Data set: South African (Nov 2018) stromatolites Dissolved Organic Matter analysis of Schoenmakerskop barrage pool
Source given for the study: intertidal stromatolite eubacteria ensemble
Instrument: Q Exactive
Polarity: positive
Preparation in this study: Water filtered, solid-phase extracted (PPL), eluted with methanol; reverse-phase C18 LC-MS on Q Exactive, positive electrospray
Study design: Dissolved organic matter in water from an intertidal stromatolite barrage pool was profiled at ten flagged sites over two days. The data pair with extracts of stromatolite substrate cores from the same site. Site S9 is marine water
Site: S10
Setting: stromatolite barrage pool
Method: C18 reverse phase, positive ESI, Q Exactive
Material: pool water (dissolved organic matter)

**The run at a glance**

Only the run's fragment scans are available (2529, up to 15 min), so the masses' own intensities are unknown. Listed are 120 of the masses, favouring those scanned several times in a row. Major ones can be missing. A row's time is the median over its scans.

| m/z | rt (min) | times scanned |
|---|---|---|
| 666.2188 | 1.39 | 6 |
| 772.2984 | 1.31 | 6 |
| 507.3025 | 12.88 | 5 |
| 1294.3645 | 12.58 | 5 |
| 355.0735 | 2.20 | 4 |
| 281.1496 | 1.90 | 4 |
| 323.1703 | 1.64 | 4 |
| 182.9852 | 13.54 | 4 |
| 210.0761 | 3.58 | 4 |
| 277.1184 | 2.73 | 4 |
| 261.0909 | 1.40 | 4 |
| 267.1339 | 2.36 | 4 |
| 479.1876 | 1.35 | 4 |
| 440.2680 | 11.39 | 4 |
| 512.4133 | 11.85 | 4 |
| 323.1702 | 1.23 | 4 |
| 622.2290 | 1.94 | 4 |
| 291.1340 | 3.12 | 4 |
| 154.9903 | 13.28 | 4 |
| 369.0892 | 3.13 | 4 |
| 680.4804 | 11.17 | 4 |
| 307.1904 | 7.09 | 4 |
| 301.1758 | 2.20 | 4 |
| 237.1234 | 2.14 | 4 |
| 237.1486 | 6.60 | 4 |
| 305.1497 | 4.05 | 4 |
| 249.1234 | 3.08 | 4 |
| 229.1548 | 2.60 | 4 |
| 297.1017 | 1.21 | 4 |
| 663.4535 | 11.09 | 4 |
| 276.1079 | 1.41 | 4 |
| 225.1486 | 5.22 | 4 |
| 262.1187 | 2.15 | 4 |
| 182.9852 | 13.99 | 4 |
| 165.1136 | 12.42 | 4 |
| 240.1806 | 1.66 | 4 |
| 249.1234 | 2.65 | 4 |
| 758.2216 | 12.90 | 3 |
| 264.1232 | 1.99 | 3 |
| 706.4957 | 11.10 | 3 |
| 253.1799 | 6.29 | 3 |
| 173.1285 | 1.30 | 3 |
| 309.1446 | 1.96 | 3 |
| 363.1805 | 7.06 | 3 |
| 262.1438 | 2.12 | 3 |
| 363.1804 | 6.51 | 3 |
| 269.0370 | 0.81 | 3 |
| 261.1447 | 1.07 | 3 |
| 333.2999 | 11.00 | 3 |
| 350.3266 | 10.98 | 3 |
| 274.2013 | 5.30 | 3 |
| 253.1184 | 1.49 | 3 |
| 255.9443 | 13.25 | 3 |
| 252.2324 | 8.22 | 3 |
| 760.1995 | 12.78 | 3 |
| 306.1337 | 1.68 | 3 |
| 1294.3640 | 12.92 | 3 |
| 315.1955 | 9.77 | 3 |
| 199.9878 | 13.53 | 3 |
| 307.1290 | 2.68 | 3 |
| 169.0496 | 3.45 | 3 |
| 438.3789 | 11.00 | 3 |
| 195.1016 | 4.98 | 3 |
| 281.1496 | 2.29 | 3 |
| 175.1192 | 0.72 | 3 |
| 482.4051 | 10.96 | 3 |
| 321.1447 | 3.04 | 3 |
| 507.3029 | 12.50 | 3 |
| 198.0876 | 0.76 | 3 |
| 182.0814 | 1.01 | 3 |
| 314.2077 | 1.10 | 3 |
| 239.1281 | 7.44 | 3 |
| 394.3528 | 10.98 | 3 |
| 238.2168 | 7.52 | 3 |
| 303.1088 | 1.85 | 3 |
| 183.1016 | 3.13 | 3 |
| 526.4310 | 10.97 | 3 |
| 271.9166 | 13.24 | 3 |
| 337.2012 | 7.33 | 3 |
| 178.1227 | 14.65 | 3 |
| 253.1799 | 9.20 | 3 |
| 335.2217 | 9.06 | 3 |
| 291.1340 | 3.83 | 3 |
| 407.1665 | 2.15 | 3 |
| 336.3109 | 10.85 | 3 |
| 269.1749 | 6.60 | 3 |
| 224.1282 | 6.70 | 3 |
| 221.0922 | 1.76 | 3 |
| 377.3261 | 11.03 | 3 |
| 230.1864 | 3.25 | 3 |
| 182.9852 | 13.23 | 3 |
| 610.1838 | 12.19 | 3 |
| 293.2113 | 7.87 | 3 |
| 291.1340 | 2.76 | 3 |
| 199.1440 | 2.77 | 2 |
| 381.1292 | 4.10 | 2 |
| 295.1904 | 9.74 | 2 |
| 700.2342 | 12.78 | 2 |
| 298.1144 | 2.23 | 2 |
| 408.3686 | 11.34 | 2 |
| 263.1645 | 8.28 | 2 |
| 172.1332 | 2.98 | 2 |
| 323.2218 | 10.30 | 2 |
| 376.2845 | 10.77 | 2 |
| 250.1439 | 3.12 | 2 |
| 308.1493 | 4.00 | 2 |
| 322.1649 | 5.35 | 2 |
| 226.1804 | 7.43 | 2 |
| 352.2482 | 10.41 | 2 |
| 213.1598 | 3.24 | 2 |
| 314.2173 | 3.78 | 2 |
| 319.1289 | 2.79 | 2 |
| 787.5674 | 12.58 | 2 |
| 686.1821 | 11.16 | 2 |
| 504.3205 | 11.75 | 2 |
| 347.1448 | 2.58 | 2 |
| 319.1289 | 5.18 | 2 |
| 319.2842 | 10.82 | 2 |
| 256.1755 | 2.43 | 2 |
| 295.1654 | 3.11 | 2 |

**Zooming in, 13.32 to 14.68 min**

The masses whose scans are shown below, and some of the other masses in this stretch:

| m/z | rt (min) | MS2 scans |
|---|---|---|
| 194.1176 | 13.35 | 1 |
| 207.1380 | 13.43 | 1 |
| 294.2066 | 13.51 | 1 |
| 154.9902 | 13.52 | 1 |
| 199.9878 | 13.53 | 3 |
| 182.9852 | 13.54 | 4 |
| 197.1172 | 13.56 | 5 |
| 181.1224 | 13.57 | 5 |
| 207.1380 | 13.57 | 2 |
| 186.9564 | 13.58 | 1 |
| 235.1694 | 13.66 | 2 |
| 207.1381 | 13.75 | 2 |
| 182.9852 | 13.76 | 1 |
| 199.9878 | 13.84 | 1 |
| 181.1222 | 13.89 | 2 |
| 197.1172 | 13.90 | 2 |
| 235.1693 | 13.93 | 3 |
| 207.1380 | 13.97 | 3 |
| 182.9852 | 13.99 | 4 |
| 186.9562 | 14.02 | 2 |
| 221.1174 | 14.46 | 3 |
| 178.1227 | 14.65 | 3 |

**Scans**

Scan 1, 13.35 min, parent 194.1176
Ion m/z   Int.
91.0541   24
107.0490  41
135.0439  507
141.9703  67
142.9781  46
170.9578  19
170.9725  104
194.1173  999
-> Composition C11H16NO2+; not identified further. Confidence 0.96.
Peaks:
194.1173 precursor
135.0439 C8H7O2+
107.0490 C7H7O+
91.0541 C7H7+
Possible structures for C11H16NO2 [M]+ (probability):
(4-carboxyphenyl)methyl-trimethylazanium, C[N+](C)(C)Cc1ccc(C(=O)O)cc1 0.49
other 0.51

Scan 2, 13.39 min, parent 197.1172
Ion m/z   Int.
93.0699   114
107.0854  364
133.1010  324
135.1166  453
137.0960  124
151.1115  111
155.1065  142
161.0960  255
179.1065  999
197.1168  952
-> Level 2: Loliolide | C11H16O3 | [M+H]+ | CC1(C)CC(O)CC2(C)OC(=O)C=C12.
Peaks:
197.1168 precursor
179.1065 C11H15O2+
161.0960 C11H13O+
151.1115 C10H15O+
137.0960 C9H13O+
135.1166 C10H15+
133.1010 C10H13+
107.0854 C8H11+
93.0699 C7H9+

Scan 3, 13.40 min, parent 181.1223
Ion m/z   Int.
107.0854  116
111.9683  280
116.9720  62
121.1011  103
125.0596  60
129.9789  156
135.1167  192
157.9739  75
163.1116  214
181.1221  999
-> Composition C11H17O2+; not identified further. Confidence 1.00.
Peaks:
181.1221 precursor
163.1116 C11H15O+
135.1167 C10H15+
125.0596 C7H9O2+
107.0854 C8H11+
Possible structures for C11H16O2 [M+H]+ (probability):
Dihydroactinidiolide, CC1(C)CCCC2(C)OC(=O)C=C12 0.35
other 0.65

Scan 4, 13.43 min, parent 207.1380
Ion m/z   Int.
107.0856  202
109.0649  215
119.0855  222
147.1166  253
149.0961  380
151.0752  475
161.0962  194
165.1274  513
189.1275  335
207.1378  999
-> Composition C13H19O2+; not identified further. Confidence 1.00.
Peaks:
207.1378 precursor
189.1275 C13H17O+
165.1274 C11H17O+
161.0962 C11H13O+
151.0752 C9H11O2+
149.0961 C10H13O+
147.1166 C11H15+
119.0855 C9H11+
109.0649 C7H9O+
107.0856 C8H11+

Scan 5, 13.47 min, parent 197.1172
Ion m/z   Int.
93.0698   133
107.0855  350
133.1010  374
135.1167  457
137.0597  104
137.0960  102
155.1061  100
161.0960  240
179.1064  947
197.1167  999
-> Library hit: Loliolide; C11H16O3; [M+H]+; CC1(C)CC(O)CC2(C)OC(=O)C=C12. Compound class: Benzofurans.
Peaks:
197.1167 precursor
179.1064 C11H15O2+
161.0960 C11H13O+
137.0960 C9H13O+
137.0597 C8H9O2+
135.1167 C10H15+
133.1010 C10H13+
107.0855 C8H11+
93.0698 C7H9+

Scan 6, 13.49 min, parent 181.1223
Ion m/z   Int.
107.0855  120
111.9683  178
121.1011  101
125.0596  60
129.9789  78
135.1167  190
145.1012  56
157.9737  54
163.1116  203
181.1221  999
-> Composition C11H17O2+; not identified further. Confidence 1.00.
Peaks:
181.1221 precursor
163.1116 C11H15O+
145.1012 C11H13+
135.1167 C10H15+
125.0596 C7H9O2+
107.0855 C8H11+
Possible structures for C11H16O2 [M+H]+ (probability):
Dihydroactinidiolide, CC1(C)CCCC2(C)OC(=O)C=C12 0.35
other 0.65

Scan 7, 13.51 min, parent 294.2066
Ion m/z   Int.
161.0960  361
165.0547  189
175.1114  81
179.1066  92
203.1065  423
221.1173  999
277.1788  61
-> Composition C17H28NO3+; not identified further. Confidence 1.00. Likely class: Benzene and substituted derivatives.
Peaks:
277.1788 C17H25O3+
221.1173 C13H17O3+
179.1066 C11H15O2+
175.1114 C12H15O+
165.0547 C9H9O3+
161.0960 C11H13O+

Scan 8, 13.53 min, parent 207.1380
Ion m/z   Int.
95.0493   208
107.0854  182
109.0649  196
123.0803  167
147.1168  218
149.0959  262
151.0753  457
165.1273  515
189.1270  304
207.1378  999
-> Composition C13H19O2+; not identified further. Confidence 1.00.
Peaks:
207.1378 precursor
189.1270 C13H17O+
165.1273 C11H17O+
151.0753 C9H11O2+
149.0959 C10H13O+
147.1168 C11H15+
123.0803 C8H11O+
109.0649 C7H9O+
107.0854 C8H11+
95.0493 C6H7O+

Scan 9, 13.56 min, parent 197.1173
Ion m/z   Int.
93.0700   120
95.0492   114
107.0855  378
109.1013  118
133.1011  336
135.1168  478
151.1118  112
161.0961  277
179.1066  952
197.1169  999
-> C11H16O3, seen as [M+H]+. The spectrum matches Loliolide, CC1(C)CC(O)CC2(C)OC(=O)C=C12 (MSI level 2).
Peaks:
197.1169 precursor
179.1066 C11H15O2+
161.0961 C11H13O+
151.1118 C10H15O+
135.1168 C10H15+
133.1011 C10H13+
109.1013 C8H13+
107.0855 C8H11+
95.0492 C6H7O+
93.0700 C7H9+

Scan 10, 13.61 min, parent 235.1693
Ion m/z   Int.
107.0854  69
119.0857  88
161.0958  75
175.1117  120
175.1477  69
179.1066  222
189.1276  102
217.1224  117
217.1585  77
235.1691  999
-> Composition C15H23O2+; not identified further. Confidence 1.00.
Peaks:
235.1691 precursor
217.1585 C15H21O+
189.1276 C13H17O+
179.1066 C11H15O2+
175.1477 C13H19+
175.1117 C12H15O+
161.0958 C11H13O+
119.0857 C9H11+
107.0854 C8H11+

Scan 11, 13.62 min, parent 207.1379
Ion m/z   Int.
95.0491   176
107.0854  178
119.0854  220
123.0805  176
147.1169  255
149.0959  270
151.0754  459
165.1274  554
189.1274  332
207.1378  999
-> Composition C13H19O2+; not identified further. Confidence 1.00.
Peaks:
207.1378 precursor
189.1274 C13H17O+
165.1274 C11H17O+
151.0754 C9H11O2+
149.0959 C10H13O+
147.1169 C11H15+
123.0805 C8H11O+
119.0854 C9H11+
107.0854 C8H11+
95.0491 C6H7O+

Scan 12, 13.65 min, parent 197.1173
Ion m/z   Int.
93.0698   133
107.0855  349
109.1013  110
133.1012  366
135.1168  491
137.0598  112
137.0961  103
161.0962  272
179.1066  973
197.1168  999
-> Loliolide, C11H16O3, [M+H]+, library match (level 2). SMILES CC1(C)CC(O)CC2(C)OC(=O)C=C12.
Peaks:
197.1168 precursor
179.1066 C11H15O2+
161.0962 C11H13O+
137.0961 C9H13O+
137.0598 C8H9O2+
135.1168 C10H15+
133.1012 C10H13+
109.1013 C8H13+
107.0855 C8H11+
93.0698 C7H9+

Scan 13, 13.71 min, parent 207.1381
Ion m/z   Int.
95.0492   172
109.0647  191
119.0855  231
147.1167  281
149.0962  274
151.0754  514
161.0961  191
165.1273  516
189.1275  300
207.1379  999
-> Composition C13H19O2+; not identified further. Confidence 1.00.
Peaks:
207.1379 precursor
189.1275 C13H17O+
165.1273 C11H17O+
161.0961 C11H13O+
151.0754 C9H11O2+
149.0962 C10H13O+
147.1167 C11H15+
119.0855 C9H11+
109.0647 C7H9O+
95.0492 C6H7O+

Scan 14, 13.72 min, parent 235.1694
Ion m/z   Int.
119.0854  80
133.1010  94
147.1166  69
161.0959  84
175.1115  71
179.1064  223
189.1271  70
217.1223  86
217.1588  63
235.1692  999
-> Composition C15H23O2+; not identified further. Confidence 1.00.
Peaks:
235.1692 precursor
217.1588 C15H21O+
189.1271 C13H17O+
179.1064 C11H15O2+
175.1115 C12H15O+
161.0959 C11H13O+
147.1166 C11H15+
133.1010 C10H13+
119.0854 C9H11+

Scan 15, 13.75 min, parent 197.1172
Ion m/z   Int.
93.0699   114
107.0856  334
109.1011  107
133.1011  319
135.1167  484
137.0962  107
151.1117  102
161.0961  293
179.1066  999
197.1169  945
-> [M+H]+ of Loliolide (C11H16O3); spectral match. CC1(C)CC(O)CC2(C)OC(=O)C=C12 Stereochemistry is not determined. (Benzofurans).
Peaks:
197.1169 precursor
179.1066 C11H15O2+
161.0961 C11H13O+
151.1117 C10H15O+
137.0962 C9H13O+
135.1167 C10H15+
133.1011 C10H13+
109.1011 C8H13+
107.0856 C8H11+
93.0699 C7H9+

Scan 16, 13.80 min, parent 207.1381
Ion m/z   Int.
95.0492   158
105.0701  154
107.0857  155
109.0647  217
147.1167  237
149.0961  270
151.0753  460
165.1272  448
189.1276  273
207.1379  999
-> Composition C13H19O2+; not identified further. Confidence 1.00.
Peaks:
207.1379 precursor
189.1276 C13H17O+
165.1272 C11H17O+
151.0753 C9H11O2+
149.0961 C10H13O+
147.1167 C11H15+
109.0647 C7H9O+
107.0857 C8H11+
105.0701 C8H9+
95.0492 C6H7O+

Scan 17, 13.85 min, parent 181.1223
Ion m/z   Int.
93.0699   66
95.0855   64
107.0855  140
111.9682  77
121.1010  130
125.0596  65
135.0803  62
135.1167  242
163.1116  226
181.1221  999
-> Tentative: Dihydroactinidiolide (C11H16O2, [M+H]+), CC1(C)CCCC2(C)OC(=O)C=C12, or a close isomer.
Peaks:
181.1221 precursor
163.1116 C11H15O+
135.1167 C10H15+
125.0596 C7H9O2+
107.0855 C8H11+
95.0855 C7H11+
93.0699 C7H9+

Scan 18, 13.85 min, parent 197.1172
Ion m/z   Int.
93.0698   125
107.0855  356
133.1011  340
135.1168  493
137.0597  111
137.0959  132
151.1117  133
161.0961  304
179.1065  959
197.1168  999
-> Neutral formula C11H16O3 ([M+H]+); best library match Loliolide, SMILES C1(O)CC(C)(C)C2=CC(=O)OC2(C)C1. Stereochemistry is not determined.
Peaks:
197.1168 precursor
179.1065 C11H15O2+
161.0961 C11H13O+
151.1117 C10H15O+
137.0959 C9H13O+
137.0597 C8H9O2+
135.1168 C10H15+
133.1011 C10H13+
107.0855 C8H11+
93.0698 C7H9+

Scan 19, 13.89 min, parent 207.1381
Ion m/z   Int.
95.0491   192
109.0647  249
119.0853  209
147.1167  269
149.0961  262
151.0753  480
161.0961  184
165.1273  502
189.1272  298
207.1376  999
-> Composition C13H19O2+; not identified further. Confidence 1.00.
Peaks:
207.1376 precursor
189.1272 C13H17O+
165.1273 C11H17O+
161.0961 C11H13O+
151.0753 C9H11O2+
149.0961 C10H13O+
147.1167 C11H15+
119.0853 C9H11+
109.0647 C7H9O+
95.0491 C6H7O+

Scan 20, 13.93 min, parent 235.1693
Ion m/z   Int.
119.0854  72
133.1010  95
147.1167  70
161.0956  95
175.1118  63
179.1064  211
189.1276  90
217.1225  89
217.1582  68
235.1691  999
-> Composition C15H23O2+; not identified further. Confidence 1.00.
Peaks:
235.1691 precursor
217.1582 C15H21O+
189.1276 C13H17O+
179.1064 C11H15O2+
175.1118 C12H15O+
161.0956 C11H13O+
147.1167 C11H15+
133.1010 C10H13+
119.0854 C9H11+

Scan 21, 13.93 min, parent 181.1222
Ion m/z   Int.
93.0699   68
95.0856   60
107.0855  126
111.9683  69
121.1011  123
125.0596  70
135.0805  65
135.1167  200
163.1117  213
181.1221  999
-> Tentative: Dihydroactinidiolide (C11H16O2, [M+H]+), CC1(C)CCCC2(C)OC(=O)C=C12, or a close isomer. (Organoheterocyclic compounds > Benzofurans).
Peaks:
181.1221 precursor
163.1117 C11H15O+
135.1167 C10H15+
125.0596 C7H9O2+
107.0855 C8H11+
95.0856 C7H11+
93.0699 C7H9+

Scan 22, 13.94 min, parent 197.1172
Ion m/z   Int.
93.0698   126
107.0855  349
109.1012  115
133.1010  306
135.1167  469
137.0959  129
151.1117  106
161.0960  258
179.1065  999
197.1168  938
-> Level 2: Loliolide | C11H16O3 | [M+H]+ | CC1(C)CC(O)CC2(C)OC(=O)C=C12 No standard was run, so an isomer is possible.
Peaks:
197.1168 precursor
179.1065 C11H15O2+
161.0960 C11H13O+
151.1117 C10H15O+
137.0959 C9H13O+
135.1167 C10H15+
133.1010 C10H13+
109.1012 C8H13+
107.0855 C8H11+
93.0698 C7H9+

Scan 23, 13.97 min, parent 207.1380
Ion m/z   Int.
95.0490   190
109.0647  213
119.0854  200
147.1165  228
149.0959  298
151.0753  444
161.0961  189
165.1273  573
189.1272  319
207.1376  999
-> Composition C13H19O2+; not identified further. Confidence 1.00.
Peaks:
207.1376 precursor
189.1272 C13H17O+
165.1273 C11H17O+
161.0961 C11H13O+
151.0753 C9H11O2+
149.0959 C10H13O+
147.1165 C11H15+
119.0854 C9H11+
109.0647 C7H9O+
95.0490 C6H7O+

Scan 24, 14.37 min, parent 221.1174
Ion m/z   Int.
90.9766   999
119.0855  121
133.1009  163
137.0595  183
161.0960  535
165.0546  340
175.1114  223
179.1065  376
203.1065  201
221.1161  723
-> Composition C13H17O3+; not identified further. Confidence 0.99.
Peaks:
221.1161 precursor
203.1065 C13H15O2+
179.1065 C11H15O2+
175.1114 C12H15O+
165.0546 C9H9O3+
161.0960 C11H13O+
137.0595 C8H9O2+
133.1009 C10H13+
119.0855 C9H11+

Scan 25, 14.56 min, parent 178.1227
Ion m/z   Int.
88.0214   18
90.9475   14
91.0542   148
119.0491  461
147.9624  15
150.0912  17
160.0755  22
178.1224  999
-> Composition C11H16NO+; not identified further. Confidence 1.00.
Peaks:
178.1224 precursor
119.0491 C8H7O+
91.0542 C7H7+
Possible structures for C11H16NO [M]+ (probability):
trimethyl(phenacyl)azanium, C[N+](C)(C)CC(=O)c1ccccc1 0.50
other 0.50

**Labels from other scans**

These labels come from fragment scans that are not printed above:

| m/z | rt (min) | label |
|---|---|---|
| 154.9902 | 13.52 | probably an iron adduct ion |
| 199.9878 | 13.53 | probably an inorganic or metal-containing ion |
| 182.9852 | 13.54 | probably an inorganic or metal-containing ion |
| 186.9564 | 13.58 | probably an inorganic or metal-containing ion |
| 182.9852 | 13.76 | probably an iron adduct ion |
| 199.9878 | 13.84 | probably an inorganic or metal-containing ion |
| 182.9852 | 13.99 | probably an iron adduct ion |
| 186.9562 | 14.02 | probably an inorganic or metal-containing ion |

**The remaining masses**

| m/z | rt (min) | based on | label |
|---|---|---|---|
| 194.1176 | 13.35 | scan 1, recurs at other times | C11H16NO2+ (perhaps background, or a peak's tail) |
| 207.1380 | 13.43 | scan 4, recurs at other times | C13H19O2+ (perhaps background, or a peak's tail) |
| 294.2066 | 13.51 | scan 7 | C17H28NO3+ |
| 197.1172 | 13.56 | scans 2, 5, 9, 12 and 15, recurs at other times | putatively Loliolide, C11H16O3 [M+H]+ (perhaps background, or a peak's tail) |
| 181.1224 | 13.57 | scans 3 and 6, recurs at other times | C11H17O2+ (perhaps background, or a peak's tail) |
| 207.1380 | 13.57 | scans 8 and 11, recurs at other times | C13H19O2+ (perhaps background, or a peak's tail) |
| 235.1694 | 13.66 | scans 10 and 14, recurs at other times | C15H23O2+ (perhaps background, or a peak's tail) |
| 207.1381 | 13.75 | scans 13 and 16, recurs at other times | C13H19O2+ (perhaps background, or a peak's tail) |
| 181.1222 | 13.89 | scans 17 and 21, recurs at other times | tentatively Dihydroactinidiolide or an isomer, C11H16O2 [M+H]+ (perhaps background, or a peak's tail) |
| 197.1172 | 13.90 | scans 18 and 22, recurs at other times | putatively Loliolide, C11H16O3 [M+H]+ (perhaps background, or a peak's tail) |
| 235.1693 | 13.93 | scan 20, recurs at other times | C15H23O2+ (perhaps background, or a peak's tail) |
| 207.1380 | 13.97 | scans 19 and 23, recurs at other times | C13H19O2+ (perhaps background, or a peak's tail) |
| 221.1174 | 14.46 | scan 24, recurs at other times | C13H17O3+ (perhaps background, or a peak's tail) |
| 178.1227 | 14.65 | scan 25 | C11H16NO+ |